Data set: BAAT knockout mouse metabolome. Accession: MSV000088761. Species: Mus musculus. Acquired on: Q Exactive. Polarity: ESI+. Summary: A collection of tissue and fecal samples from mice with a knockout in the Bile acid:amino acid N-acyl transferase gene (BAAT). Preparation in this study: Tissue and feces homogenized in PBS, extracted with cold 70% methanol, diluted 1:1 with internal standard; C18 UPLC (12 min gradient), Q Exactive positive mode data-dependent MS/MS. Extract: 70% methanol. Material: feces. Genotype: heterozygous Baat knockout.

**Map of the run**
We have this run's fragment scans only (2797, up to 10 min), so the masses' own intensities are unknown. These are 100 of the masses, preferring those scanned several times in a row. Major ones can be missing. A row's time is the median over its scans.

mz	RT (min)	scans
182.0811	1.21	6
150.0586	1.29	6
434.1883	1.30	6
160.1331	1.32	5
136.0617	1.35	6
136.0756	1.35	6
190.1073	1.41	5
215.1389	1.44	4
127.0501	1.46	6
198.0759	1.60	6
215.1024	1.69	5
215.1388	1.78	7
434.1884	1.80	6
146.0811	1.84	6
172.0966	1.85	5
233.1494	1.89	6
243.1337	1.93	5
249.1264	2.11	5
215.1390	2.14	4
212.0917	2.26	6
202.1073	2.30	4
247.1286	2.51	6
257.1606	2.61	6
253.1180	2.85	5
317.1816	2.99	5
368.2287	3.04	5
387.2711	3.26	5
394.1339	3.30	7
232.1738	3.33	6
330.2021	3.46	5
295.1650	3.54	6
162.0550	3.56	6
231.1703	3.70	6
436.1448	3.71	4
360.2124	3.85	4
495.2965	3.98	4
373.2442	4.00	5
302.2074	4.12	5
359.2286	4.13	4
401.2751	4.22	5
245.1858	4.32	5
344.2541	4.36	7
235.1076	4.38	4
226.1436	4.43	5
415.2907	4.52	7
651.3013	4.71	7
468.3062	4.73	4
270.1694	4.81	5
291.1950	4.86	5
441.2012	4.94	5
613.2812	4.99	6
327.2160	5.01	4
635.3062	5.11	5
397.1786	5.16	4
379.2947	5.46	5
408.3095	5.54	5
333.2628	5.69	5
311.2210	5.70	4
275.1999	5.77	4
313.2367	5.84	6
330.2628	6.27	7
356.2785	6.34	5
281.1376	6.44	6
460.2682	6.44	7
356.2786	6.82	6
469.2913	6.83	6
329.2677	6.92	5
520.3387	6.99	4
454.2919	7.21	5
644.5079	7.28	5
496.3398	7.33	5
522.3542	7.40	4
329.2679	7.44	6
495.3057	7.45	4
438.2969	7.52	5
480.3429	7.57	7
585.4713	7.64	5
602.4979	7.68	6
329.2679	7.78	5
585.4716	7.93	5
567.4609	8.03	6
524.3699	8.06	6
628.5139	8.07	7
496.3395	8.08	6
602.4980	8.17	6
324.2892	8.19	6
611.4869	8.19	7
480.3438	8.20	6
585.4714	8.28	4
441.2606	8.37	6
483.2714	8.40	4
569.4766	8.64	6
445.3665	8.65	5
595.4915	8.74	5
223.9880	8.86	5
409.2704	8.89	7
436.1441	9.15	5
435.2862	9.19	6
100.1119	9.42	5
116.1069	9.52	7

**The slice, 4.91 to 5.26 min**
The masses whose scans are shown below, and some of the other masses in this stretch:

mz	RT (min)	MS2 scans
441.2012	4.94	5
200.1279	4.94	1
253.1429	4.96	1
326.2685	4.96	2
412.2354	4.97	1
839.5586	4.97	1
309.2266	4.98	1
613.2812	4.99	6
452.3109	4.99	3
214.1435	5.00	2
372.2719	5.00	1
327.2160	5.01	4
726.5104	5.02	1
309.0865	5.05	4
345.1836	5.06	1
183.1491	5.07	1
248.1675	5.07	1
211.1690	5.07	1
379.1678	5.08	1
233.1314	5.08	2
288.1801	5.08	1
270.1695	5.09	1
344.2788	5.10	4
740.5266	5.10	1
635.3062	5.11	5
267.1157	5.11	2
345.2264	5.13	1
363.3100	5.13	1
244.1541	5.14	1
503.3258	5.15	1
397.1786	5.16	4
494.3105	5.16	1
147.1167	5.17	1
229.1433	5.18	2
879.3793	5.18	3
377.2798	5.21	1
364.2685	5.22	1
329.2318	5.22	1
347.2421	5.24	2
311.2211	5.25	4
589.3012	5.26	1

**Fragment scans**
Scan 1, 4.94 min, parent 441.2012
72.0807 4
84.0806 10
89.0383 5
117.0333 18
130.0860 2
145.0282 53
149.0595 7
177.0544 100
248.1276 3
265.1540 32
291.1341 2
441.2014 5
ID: Tentative: Diferuloyl putrescine (C24H28N2O6, [M+H]+), COc1cc(C=CC(=O)NCCCCNC(=O)C=Cc2ccc(O)c(OC)c2)ccc1O, or a close isomer. (Phenols).
Annotated peaks: 117.0333 = C8H5O+; 145.0282 = C9H5O2+; 149.0595 = C9H9O2+; 177.0544 = C10H9O3+; 248.1276 = C14H18NO3+; 265.1540 = C14H21N2O3+; 291.1341 = C15H19N2O4+; 441.2014 = precursor

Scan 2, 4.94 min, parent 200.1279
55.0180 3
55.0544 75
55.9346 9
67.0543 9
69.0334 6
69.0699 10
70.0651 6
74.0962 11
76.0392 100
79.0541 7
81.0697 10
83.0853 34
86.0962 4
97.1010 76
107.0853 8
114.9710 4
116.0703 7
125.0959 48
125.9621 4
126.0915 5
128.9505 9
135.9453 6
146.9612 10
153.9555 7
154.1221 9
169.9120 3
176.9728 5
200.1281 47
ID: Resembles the [M+H-H2O]+ spectrum of 3-hydroxynonanoyl glycine (CCCCCCC(O)CC(=O)NCC(=O)O, m/z 214.1438); the precursor differs by -CH2. Ion formula C10H18NO3+. Treat the relationship as a lead only.
Annotated peaks: 55.0180 = C3H3O+; 55.0544 = C4H7+; 67.0543 = C5H7+; 69.0334 = C4H5O+; 69.0699 = C5H9+; 76.0392 = C2H6NO2+; 79.0541 = C6H7+; 81.0697 = C6H9+; 83.0853 = C6H11+; 86.0962 = C5H12N+; 97.1010 = C7H13+; 107.0853 = C8H11+ (loss of C2H7NO3); 116.0703 = C5H10NO2+ (loss of C5H8O); 125.0959 = C8H13O+ (loss of C2H5NO2); 154.1221 = C9H16NO+ (loss of CH2O2); 200.1281 = precursor

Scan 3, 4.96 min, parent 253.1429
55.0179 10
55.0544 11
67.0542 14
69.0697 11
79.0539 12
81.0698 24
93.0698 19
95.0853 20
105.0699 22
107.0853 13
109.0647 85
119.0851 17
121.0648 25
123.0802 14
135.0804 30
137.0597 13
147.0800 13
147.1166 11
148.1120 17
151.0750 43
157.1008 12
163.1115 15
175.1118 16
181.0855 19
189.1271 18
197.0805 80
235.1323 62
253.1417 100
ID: The ion is C14H21O4+.
Annotated peaks: 55.0179 = C3H3O+; 55.0544 = C4H7+; 67.0542 = C5H7+; 69.0697 = C5H9+; 79.0539 = C6H7+; 81.0698 = C6H9+; 93.0698 = C7H9+; 95.0853 = C7H11+; 105.0699 = C8H9+; 107.0853 = C8H11+; 109.0647 = C7H9O+; 119.0851 = C9H11+; 121.0648 = C8H9O+; 123.0802 = C8H11O+; 135.0804 = C9H11O+; 137.0597 = C8H9O2+; 147.0800 = C10H11O+; 147.1166 = C11H15+; 151.0750 = C9H11O2+; 157.1008 = C12H13+; 163.1115 = C11H15O+ (loss of C3H6O3); 175.1118 = C12H15O+ (loss of C2H6O3); 181.0855 = C10H13O3+ (loss of C4H8O); 189.1271 = C13H17O+ (loss of CH2O2 + H2O); 197.0805 = C10H13O4+ (loss of C4H8); 235.1323 = C14H19O3+ (loss of H2O); 253.1417 = precursor

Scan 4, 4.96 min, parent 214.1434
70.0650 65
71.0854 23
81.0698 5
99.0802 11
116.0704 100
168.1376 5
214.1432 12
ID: Ion C11H20NO3+, likely [M+H]+ of C11H19NO3; structure open. Likely class: Carboxylic acids and derivatives.
Annotated peaks: 70.0650 = C4H8N+; 71.0854 = C5H11+; 81.0698 = C6H9+; 99.0802 = C6H11O+; 116.0704 = C5H10NO2+ (loss of C6H10O); 168.1376 = C10H18NO+ (loss of CH2O2); 214.1432 = precursor
Chance of each structure for C11H19NO3 [M+H]+: 1-(4-methylpentanoyl)pyrrolidine-2-carboxylic acid, CC(C)CCC(=O)N1CCCC1C(=O)O (in silico): 11%; 1-hexanoylpyrrolidine-2-carboxylic acid, CCCCCC(=O)N1CCCC1C(=O)O: 8%; none of these: 81%

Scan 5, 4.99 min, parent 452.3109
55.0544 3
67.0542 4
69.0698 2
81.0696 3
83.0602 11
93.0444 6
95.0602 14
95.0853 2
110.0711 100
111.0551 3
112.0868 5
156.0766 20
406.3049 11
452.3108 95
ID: Ion C24H42N3O5+, likely [M+H]+ of C24H41N3O5; structure open. Likely class: Carboxylic acids and derivatives.
Annotated peaks: 83.0602 = C4H7N2+; 93.0444 = C5H5N2+; 95.0602 = C5H7N2+; 110.0711 = C5H8N3+; 112.0868 = C5H10N3+; 156.0766 = C6H10N3O2+; 406.3049 = C23H40N3O3+ (loss of CH2O2); 452.3108 = precursor
Chance of each structure for C24H41N3O5 [M+H]+: O=C(O)CCCCCCCCCCCCCCCCC(=O)NC(Cc1cnc[nH]1)C(=O)O (in silico): 9%; O=C(CCCCCCCC1OC1CCCCCCCCO)NC(Cc1cnc[nH]1)C(=O)O (in silico): 5%; none of these: 86%

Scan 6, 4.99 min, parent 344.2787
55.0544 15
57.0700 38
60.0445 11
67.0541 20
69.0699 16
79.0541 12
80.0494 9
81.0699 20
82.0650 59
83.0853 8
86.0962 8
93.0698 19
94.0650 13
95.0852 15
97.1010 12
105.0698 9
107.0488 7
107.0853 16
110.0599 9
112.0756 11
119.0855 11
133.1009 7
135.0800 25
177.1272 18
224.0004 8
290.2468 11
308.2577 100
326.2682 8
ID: The ion is C19H38NO4+.
Annotated peaks: 55.0544 = C4H7+; 57.0700 = C4H9+; 60.0445 = C2H6NO+; 67.0541 = C5H7+; 69.0699 = C5H9+; 79.0541 = C6H7+; 80.0494 = C5H6N+; 81.0699 = C6H9+; 82.0650 = C5H8N+; 83.0853 = C6H11+; 86.0962 = C5H12N+; 93.0698 = C7H9+; 94.0650 = C6H8N+; 95.0852 = C7H11+; 97.1010 = C7H13+; 105.0698 = C8H9+; 107.0488 = C7H7O+; 107.0853 = C8H11+; 110.0599 = C6H8NO+; 112.0756 = C6H10NO+; 119.0855 = C9H11+; 133.1009 = C10H13+; 135.0800 = C9H11O+; 177.1272 = C12H17O+; 290.2468 = C19H32NO+ (loss of 3 H2O); 308.2577 = C19H34NO2+ (loss of 2 H2O); 326.2682 = C19H36NO3+ (loss of H2O)

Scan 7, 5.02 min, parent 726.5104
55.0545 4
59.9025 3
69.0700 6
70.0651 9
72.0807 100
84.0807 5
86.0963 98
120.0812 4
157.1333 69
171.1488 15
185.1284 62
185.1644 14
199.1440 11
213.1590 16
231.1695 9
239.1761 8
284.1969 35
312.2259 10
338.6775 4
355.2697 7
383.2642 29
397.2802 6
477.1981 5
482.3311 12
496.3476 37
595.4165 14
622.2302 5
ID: Ion C36H68N7O8+, likely [M+H]+ of C36H67N7O8; structure open. Likely class: Carboxylic acids and derivatives.
Annotated peaks: 69.0700 = C5H9+; 70.0651 = C4H8N+; 72.0807 = C4H10N+; 84.0807 = C5H10N+; 86.0963 = C5H12N+; 157.1333 = C8H17N2O+; 171.1488 = C9H19N2O+; 185.1284 = C9H17N2O2+; 185.1644 = C10H21N2O+; 199.1440 = C10H19N2O2+; 213.1590 = C11H21N2O2+; 231.1695 = C11H23N2O3+; 239.1761 = C13H23N2O2+; 284.1969 = C14H26N3O3+; 312.2259 = C14H28N6O2+•; 355.2697 = C18H35N4O3+; 496.3476 = C25H46N5O5+; 595.4165 = C30H55N6O6+

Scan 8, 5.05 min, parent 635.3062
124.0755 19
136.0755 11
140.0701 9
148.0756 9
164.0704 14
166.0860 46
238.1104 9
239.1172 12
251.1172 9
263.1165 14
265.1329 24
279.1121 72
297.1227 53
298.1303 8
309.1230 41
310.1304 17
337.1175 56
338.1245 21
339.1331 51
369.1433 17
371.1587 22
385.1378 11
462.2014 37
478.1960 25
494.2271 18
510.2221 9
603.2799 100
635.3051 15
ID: Ion C34H43N4O8+, likely [M+H]+ of C34H42N4O8; structure open. Likely class: Tetrapyrroles and derivatives.
Annotated peaks: 124.0755 = C7H10NO+; 136.0755 = C8H10NO+; 140.0701 = C7H10NO2+; 148.0756 = C9H10NO+; 164.0704 = C9H10NO2+; 166.0860 = C9H12NO2+; 239.1172 = C15H15N2O+; 251.1172 = C16H15N2O+; 263.1165 = C17H15N2O+; 265.1329 = C17H17N2O+; 279.1121 = C17H15N2O2+; 297.1227 = C17H17N2O3+; 309.1230 = C18H17N2O3+; 310.1304 = C18H18N2O3+•; 337.1175 = C19H17N2O4+; 338.1245 = C16H20NO7+; 339.1331 = C19H19N2O4+; 369.1433 = C20H21N2O5+; 371.1587 = C20H23N2O5+; 385.1378 = C20H21N2O6+; 462.2014 = C26H28N3O5+; 478.1960 = C26H28N3O6+; 494.2271 = C27H32N3O6+; 510.2221 = C27H32N3O7+; 603.2799 = C33H39N4O7+ (loss of CH4O); 635.3051 = precursor
Chance of each structure for C34H42N4O8 [M+H]+: CCC1=C(C)C(=O)NC1Cc1[nH]c2c(c1C)C(=O)C(C(=O)OC)C2c1[nH]c(CC2NC(=O)C(CCO)=C2C)c(C)c1CCC(=O)O (in silico): 7%; C=CC1=C(C)C(Cc2[nH]c(C3c4[nH]c(CC5NC(=O)C(C)C5CCO)c(C)c4C(=O)C3C(=O)OC)c(CCC(=O)O)c2C)NC1=O (in silico): 3%; none of these: 90%

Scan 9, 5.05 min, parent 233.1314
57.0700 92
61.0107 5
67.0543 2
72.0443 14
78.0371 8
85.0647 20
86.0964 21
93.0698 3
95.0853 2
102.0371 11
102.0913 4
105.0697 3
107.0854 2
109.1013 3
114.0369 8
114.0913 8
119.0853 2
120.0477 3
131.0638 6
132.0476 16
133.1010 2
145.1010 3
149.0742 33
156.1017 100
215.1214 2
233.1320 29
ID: The ion is C10H21N2O2S+. Likely class: Carboxylic acids and derivatives.
Annotated peaks: 57.0700 = C4H9+; 61.0107 = C2H5S+; 72.0443 = C3H6NO+; 78.0371 = C2H8NS+; 85.0647 = C5H9O+; 86.0964 = C5H12N+; 102.0371 = C4H8NS+; 114.0369 = C5H8NS+; 114.0913 = C6H12NO+; 131.0638 = C5H11N2S+; 132.0476 = C5H10NOS+; 149.0742 = C5H13N2OS+ (loss of C5H8O); 156.1017 = C8H14NO2+ (loss of C2H7NS); 233.1320 = precursor

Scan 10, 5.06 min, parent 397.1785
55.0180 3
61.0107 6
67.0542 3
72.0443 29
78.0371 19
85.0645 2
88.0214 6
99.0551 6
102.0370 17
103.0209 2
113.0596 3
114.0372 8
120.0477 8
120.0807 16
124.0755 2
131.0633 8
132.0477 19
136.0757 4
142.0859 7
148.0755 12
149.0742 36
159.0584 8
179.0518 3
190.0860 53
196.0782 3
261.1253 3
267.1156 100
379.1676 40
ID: Ion C19H29N2O5S+, likely [M+H]+ of C19H28N2O5S; structure open.
Annotated peaks: 61.0107 = C2H5S+; 72.0443 = C3H6NO+; 78.0371 = C2H8NS+; 88.0214 = C3H6NS+; 99.0551 = C4H7N2O+; 102.0370 = C4H8NS+; 114.0372 = C5H8NS+; 120.0477 = C4H10NOS+; 120.0807 = C8H10N+; 131.0633 = C5H11N2S+; 132.0477 = C5H10NOS+; 142.0859 = C7H12NO2+; 148.0755 = C9H10NO+; 149.0742 = C5H13N2OS+; 159.0584 = C6H11N2OS+; 190.0860 = C11H12NO2+; 267.1156 = C13H19N2O2S+; 379.1676 = C19H27N2O4S+ (loss of H2O)
Chance of each structure for C19H28N2O5S [M+H]+: CC(C)(CO)C(O)C(=O)NCCC(=O)NCCSC(=O)Cc1ccccc1 (in silico): 24%; none of these: 76%

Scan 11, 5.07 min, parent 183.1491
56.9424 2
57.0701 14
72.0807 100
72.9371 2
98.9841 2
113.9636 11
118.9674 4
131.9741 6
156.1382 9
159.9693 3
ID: The ion is C10H19N2O+. Possibly formed in the source.
Annotated peaks: 57.0701 = C4H9+; 72.0807 = C4H10N+; 156.1382 = C9H18NO+ (loss of HCN)

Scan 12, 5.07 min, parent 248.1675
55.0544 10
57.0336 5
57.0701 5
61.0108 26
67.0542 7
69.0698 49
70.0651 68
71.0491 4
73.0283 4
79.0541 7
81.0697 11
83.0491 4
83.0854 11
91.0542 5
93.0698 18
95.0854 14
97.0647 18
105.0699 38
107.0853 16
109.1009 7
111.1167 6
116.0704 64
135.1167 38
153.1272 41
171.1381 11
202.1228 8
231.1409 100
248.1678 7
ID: The ion is C12H26NO2S+. This ion alone may not settle the call.
Annotated peaks: 55.0544 = C4H7+; 57.0336 = C3H5O+; 57.0701 = C4H9+; 61.0108 = C2H5S+; 67.0542 = C5H7+; 69.0698 = C5H9+; 73.0283 = C3H5O2+; 79.0541 = C6H7+; 81.0697 = C6H9+; 83.0491 = C5H7O+; 83.0854 = C6H11+; 91.0542 = C7H7+; 93.0698 = C7H9+; 95.0854 = C7H11+; 97.0647 = C6H9O+; 105.0699 = C8H9+; 107.0853 = C8H11+; 109.1009 = C8H13+; 111.1167 = C8H15+; 135.1167 = C10H15+; 153.1272 = C10H17O+; 171.1381 = C10H19O2+ (loss of C2H7NS); 231.1409 = C12H23O2S+ (loss of NH3); 248.1678 = precursor

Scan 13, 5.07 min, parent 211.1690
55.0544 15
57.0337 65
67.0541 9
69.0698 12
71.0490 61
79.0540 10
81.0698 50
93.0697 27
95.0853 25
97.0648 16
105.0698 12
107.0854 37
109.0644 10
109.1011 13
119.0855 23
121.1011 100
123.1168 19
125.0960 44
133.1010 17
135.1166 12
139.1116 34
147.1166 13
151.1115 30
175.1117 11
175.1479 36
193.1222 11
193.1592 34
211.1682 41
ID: Ion C13H23O2+, likely [M+H]+ of C13H22O2; structure open.
Annotated peaks: 55.0544 = C4H7+; 57.0337 = C3H5O+; 67.0541 = C5H7+; 69.0698 = C5H9+; 71.0490 = C4H7O+; 79.0540 = C6H7+; 81.0698 = C6H9+; 93.0697 = C7H9+; 95.0853 = C7H11+; 97.0648 = C6H9O+; 105.0698 = C8H9+; 107.0854 = C8H11+; 109.0644 = C7H9O+; 109.1011 = C8H13+; 121.1011 = C9H13+ (loss of C4H10O2); 123.1168 = C9H15+ (loss of C4H8O2); 125.0960 = C8H13O+ (loss of C5H10O); 133.1010 = C10H13+; 135.1166 = C10H15+ (loss of C3H8O2); 139.1116 = C9H15O+ (loss of C4H8O); 147.1166 = C11H15+; 151.1115 = C10H15O+ (loss of C3H8O); 175.1479 = C13H19+ (loss of 2 H2O); 193.1592 = C13H21O+ (loss of H2O); 211.1682 = precursor

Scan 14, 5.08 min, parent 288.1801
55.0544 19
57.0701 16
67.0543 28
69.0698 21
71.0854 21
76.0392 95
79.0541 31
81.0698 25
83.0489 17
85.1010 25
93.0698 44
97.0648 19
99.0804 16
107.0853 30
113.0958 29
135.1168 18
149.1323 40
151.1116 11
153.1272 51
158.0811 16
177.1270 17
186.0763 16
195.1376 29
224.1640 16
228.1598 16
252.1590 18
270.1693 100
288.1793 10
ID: Ion C14H26NO5+, likely [M+H]+ of C14H25NO5; structure open. Likely class: Carboxylic acids and derivatives.
Annotated peaks: 55.0544 = C4H7+; 57.0701 = C4H9+; 67.0543 = C5H7+; 69.0698 = C5H9+; 71.0854 = C5H11+; 76.0392 = C2H6NO2+; 79.0541 = C6H7+; 81.0698 = C6H9+; 83.0489 = C5H7O+; 85.1010 = C6H13+; 93.0698 = C7H9+; 97.0648 = C6H9O+; 99.0804 = C6H11O+; 107.0853 = C8H11+; 113.0958 = C7H13O+; 135.1168 = C10H15+; 149.1323 = C11H17+; 151.1116 = C10H15O+; 153.1272 = C10H17O+; 158.0811 = C7H12NO3+; 177.1270 = C12H17O+; 186.0763 = C8H12NO4+; 195.1376 = C12H19O2+ (loss of C2H7NO3); 224.1640 = C13H22NO2+ (loss of CH2O2 + H2O); 228.1598 = C12H22NO3+ (loss of C2H4O2); 252.1590 = C14H22NO3+ (loss of 2 H2O); 270.1693 = C14H24NO4+ (loss of H2O); 288.1793 = precursor

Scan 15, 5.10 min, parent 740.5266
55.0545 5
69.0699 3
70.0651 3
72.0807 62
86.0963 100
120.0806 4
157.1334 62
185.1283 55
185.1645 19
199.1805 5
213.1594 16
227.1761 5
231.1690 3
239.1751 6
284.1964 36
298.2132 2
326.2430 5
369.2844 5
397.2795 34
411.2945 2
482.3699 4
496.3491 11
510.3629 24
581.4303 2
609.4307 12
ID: Ion C37H70N7O8+, likely [M+H]+ of C37H69N7O8; structure open. Likely class: Carboxylic acids and derivatives.
Annotated peaks: 55.0545 = C4H7+; 72.0807 = C4H10N+; 86.0963 = C5H12N+; 157.1334 = C8H17N2O+; 185.1283 = C9H17N2O2+; 185.1645 = C10H21N2O+; 199.1805 = C11H23N2O+; 213.1594 = C11H21N2O2+; 227.1761 = C12H23N2O2+; 239.1751 = C13H23N2O2+; 284.1964 = C14H26N3O3+; 326.2430 = C17H32N3O3+; 496.3491 = C25H46N5O5+; 510.3629 = C26H48N5O5+; 609.4307 = C31H57N6O6+

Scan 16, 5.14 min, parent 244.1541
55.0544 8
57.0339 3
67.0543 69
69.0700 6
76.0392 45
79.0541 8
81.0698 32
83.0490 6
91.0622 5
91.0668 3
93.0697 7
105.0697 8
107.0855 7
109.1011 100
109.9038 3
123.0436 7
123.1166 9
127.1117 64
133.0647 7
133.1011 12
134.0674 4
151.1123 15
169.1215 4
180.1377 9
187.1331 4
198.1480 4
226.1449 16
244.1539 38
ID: The ion is C12H22NO4+. Likely class: Carboxylic acids and derivatives.
Annotated peaks: 55.0544 = C4H7+; 67.0543 = C5H7+; 69.0700 = C5H9+; 76.0392 = C2H6NO2+; 79.0541 = C6H7+; 81.0698 = C6H9+; 83.0490 = C5H7O+; 93.0697 = C7H9+; 105.0697 = C8H9+; 107.0855 = C8H11+; 109.1011 = C8H13+; 123.0436 = C7H7O2+; 123.1166 = C9H15+; 127.1117 = C8H15O+; 133.0647 = C9H9O+; 133.1011 = C10H13+; 151.1123 = C10H15O+ (loss of C2H7NO3); 169.1215 = C10H17O2+ (loss of C2H5NO2); 180.1377 = C11H18NO+ (loss of CH2O2 + H2O); 187.1331 = C10H19O3+ (loss of C2H3NO); 198.1480 = C11H20NO2+ (loss of CH2O2); 244.1539 = precursor

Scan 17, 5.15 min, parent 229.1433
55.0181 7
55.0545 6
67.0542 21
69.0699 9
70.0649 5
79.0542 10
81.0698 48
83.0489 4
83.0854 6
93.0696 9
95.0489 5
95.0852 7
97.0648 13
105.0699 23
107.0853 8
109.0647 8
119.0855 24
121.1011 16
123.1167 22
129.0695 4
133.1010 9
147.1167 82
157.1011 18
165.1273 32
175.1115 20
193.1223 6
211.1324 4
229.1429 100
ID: Lipid FA 12:2;O2 (C12H20O4, [M+H]+), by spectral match. (fatty acid).
Annotated peaks: 55.0181 = C3H3O+; 55.0545 = C4H7+; 67.0542 = C5H7+; 69.0699 = C5H9+; 79.0542 = C6H7+; 81.0698 = C6H9+; 83.0489 = C5H7O+; 83.0854 = C6H11+; 93.0696 = C7H9+; 95.0489 = C6H7O+; 95.0852 = C7H11+; 97.0648 = C6H9O+; 105.0699 = C8H9+; 107.0853 = C8H11+; 109.0647 = C7H9O+; 119.0855 = C9H11+; 121.1011 = C9H13+; 123.1167 = C9H15+; 129.0695 = C10H9+; 133.1010 = C10H13+; 147.1167 = C11H15+; 157.1011 = C12H13+; 165.1273 = C11H17O+ (loss of CH2O2 + H2O); 175.1115 = C12H15O+ (loss of 3 H2O); 193.1223 = C12H17O2+ (loss of 2 H2O); 229.1429 = precursor

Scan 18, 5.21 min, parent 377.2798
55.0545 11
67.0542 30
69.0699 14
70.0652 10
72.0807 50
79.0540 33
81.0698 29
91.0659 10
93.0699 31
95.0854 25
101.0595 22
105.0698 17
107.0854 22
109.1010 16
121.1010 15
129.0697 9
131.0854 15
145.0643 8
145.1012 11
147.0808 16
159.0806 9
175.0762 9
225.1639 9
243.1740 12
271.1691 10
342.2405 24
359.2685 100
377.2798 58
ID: Ion C22H37N2O3+, likely [M+H]+ of C22H36N2O3; structure open.
Annotated peaks: 55.0545 = C4H7+; 67.0542 = C5H7+; 69.0699 = C5H9+; 70.0652 = C4H8N+; 72.0807 = C4H10N+; 79.0540 = C6H7+; 81.0698 = C6H9+; 93.0699 = C7H9+; 95.0854 = C7H11+; 101.0595 = C5H9O2+; 105.0698 = C8H9+; 107.0854 = C8H11+; 109.1010 = C8H13+; 121.1010 = C9H13+; 129.0697 = C10H9+; 131.0854 = C10H11+; 145.0643 = C10H9O+; 145.1012 = C11H13+; 147.0808 = C10H11O+; 159.0806 = C11H11O+; 243.1740 = C17H23O+; 359.2685 = C22H35N2O2+ (loss of H2O); 377.2798 = precursor

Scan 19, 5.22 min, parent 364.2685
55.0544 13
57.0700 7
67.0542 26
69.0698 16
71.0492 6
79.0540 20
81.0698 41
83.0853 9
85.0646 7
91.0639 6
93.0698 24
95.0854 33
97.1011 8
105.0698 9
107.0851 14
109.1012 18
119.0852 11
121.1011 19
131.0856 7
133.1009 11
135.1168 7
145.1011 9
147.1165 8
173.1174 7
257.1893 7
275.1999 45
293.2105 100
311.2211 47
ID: Ion C18H38NO6+, likely [M+NH4]+ of C18H34O6; structure open. Likely class: Fatty Acyls.
Annotated peaks: 55.0544 = C4H7+; 57.0700 = C4H9+; 67.0542 = C5H7+; 69.0698 = C5H9+; 71.0492 = C4H7O+; 79.0540 = C6H7+; 81.0698 = C6H9+; 83.0853 = C6H11+; 85.0646 = C5H9O+; 93.0698 = C7H9+; 95.0854 = C7H11+; 97.1011 = C7H13+; 105.0698 = C8H9+; 107.0851 = C8H11+; 109.1012 = C8H13+; 119.0852 = C9H11+; 121.1011 = C9H13+; 131.0856 = C10H11+; 133.1009 = C10H13+; 135.1168 = C10H15+; 145.1011 = C11H13+; 147.1165 = C11H15+; 173.1174 = C9H17O3+; 275.1999 = C18H27O2+; 293.2105 = C18H29O3+; 311.2211 = C18H31O4+ (loss of 2 H2O + NH3)
Chance of each structure for C18H34O6 [M+NH4]+: Phloionic acid, O=C(O)CCCCCCCC(O)C(O)CCCCCCCC(=O)O: 46%; none of these: 54%

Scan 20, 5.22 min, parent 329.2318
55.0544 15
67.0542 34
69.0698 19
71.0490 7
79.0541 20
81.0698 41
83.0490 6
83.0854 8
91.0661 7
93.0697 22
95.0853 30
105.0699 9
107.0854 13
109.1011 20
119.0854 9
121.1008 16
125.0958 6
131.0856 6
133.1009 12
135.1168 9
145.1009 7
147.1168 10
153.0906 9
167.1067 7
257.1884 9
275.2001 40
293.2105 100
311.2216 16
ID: Appears at about the same time as scan 19, and the two masses fit one molecule, C18H34O6, as [M+NH4]+ there and [M+H-H2O]+ here. That would make the ion C18H33O5+.
Annotated peaks: 55.0544 = C4H7+; 67.0542 = C5H7+; 69.0698 = C5H9+; 71.0490 = C4H7O+; 79.0541 = C6H7+; 81.0698 = C6H9+; 83.0490 = C5H7O+; 83.0854 = C6H11+; 93.0697 = C7H9+; 95.0853 = C7H11+; 105.0699 = C8H9+; 107.0854 = C8H11+; 109.1011 = C8H13+; 119.0854 = C9H11+; 121.1008 = C9H13+; 125.0958 = C8H13O+; 131.0856 = C10H11+; 133.1009 = C10H13+; 135.1168 = C10H15+; 145.1009 = C11H13+; 147.1168 = C11H15+; 153.0906 = C9H13O2+; 167.1067 = C10H15O2+; 275.2001 = C18H27O2+ (loss of 3 H2O); 293.2105 = C18H29O3+ (loss of 2 H2O); 311.2216 = C18H31O4+ (loss of H2O)

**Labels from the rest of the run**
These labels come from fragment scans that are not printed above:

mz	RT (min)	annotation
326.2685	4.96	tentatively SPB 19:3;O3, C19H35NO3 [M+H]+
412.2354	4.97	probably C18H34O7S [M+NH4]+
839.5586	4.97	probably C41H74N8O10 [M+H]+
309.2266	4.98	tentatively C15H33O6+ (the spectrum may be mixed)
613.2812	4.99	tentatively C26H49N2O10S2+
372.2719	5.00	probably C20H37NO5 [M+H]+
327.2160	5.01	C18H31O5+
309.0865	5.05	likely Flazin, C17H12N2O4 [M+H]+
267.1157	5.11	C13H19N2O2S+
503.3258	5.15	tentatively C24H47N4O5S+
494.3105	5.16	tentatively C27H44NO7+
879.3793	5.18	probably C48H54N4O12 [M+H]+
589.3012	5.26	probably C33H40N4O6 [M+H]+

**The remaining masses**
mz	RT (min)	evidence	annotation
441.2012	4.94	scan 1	tentatively Diferuloyl putrescine or an isomer, C24H28N2O6 [M+H]+
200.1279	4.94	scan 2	C10H18NO3+
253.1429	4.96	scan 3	C14H21O4+
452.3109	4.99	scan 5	probably C24H41N3O5 [M+H]+
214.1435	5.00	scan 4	probably C11H19NO3 [M+H]+
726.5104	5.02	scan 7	probably C36H67N7O8 [M+H]+
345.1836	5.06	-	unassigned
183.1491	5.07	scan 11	C10H19N2O+
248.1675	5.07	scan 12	probably C12H26NO2S+
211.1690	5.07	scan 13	probably C13H22O2 [M+H]+
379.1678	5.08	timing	probably [M+H-H2O]+ of the molecule that gives 397.1786 (C19H28N2O5S)
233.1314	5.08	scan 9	C10H21N2O2S+
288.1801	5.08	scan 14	probably C14H25NO5 [M+H]+
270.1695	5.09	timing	probably [M+H-H2O]+ of the molecule that gives 288.1801 (C14H25NO5)
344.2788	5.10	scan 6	C19H38NO4+
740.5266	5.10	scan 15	probably C37H69N7O8 [M+H]+
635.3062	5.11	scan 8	probably C34H42N4O8 [M+H]+
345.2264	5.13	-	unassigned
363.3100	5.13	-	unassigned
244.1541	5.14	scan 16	C12H22NO4+
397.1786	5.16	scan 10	probably C19H28N2O5S [M+H]+
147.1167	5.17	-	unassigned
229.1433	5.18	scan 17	putatively FA 12:2;O2, C12H20O4 [M+H]+
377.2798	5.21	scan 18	probably C22H36N2O3 [M+H]+
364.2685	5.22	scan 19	probably C18H34O6 [M+NH4]+
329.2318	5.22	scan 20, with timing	probably [M+H-H2O]+ of the molecule that gives 364.2685 (C18H34O6)
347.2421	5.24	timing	probably [M+H]+ of the molecule that gives 364.2685 (C18H34O6)
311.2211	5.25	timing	probably [M+H-2H2O]+ of the molecule that gives 364.2685 (C18H34O6)

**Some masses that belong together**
- At 5.08 min, 2 masses probably come from one molecule, C14H25NO5: 288.1801 [M+H]+ and 270.1695 [M+H-H2O]+.
- At 5.16 min, 2 masses probably come from one molecule, C19H28N2O5S: 397.1786 [M+H]+ and 379.1678 [M+H-H2O]+.
- At 5.22 min, 4 masses probably come from one molecule, C18H34O6: 364.2685 [M+NH4]+, 347.2421 [M+H]+, 329.2318 [M+H-H2O]+ and 311.2211 [M+H-2H2O]+.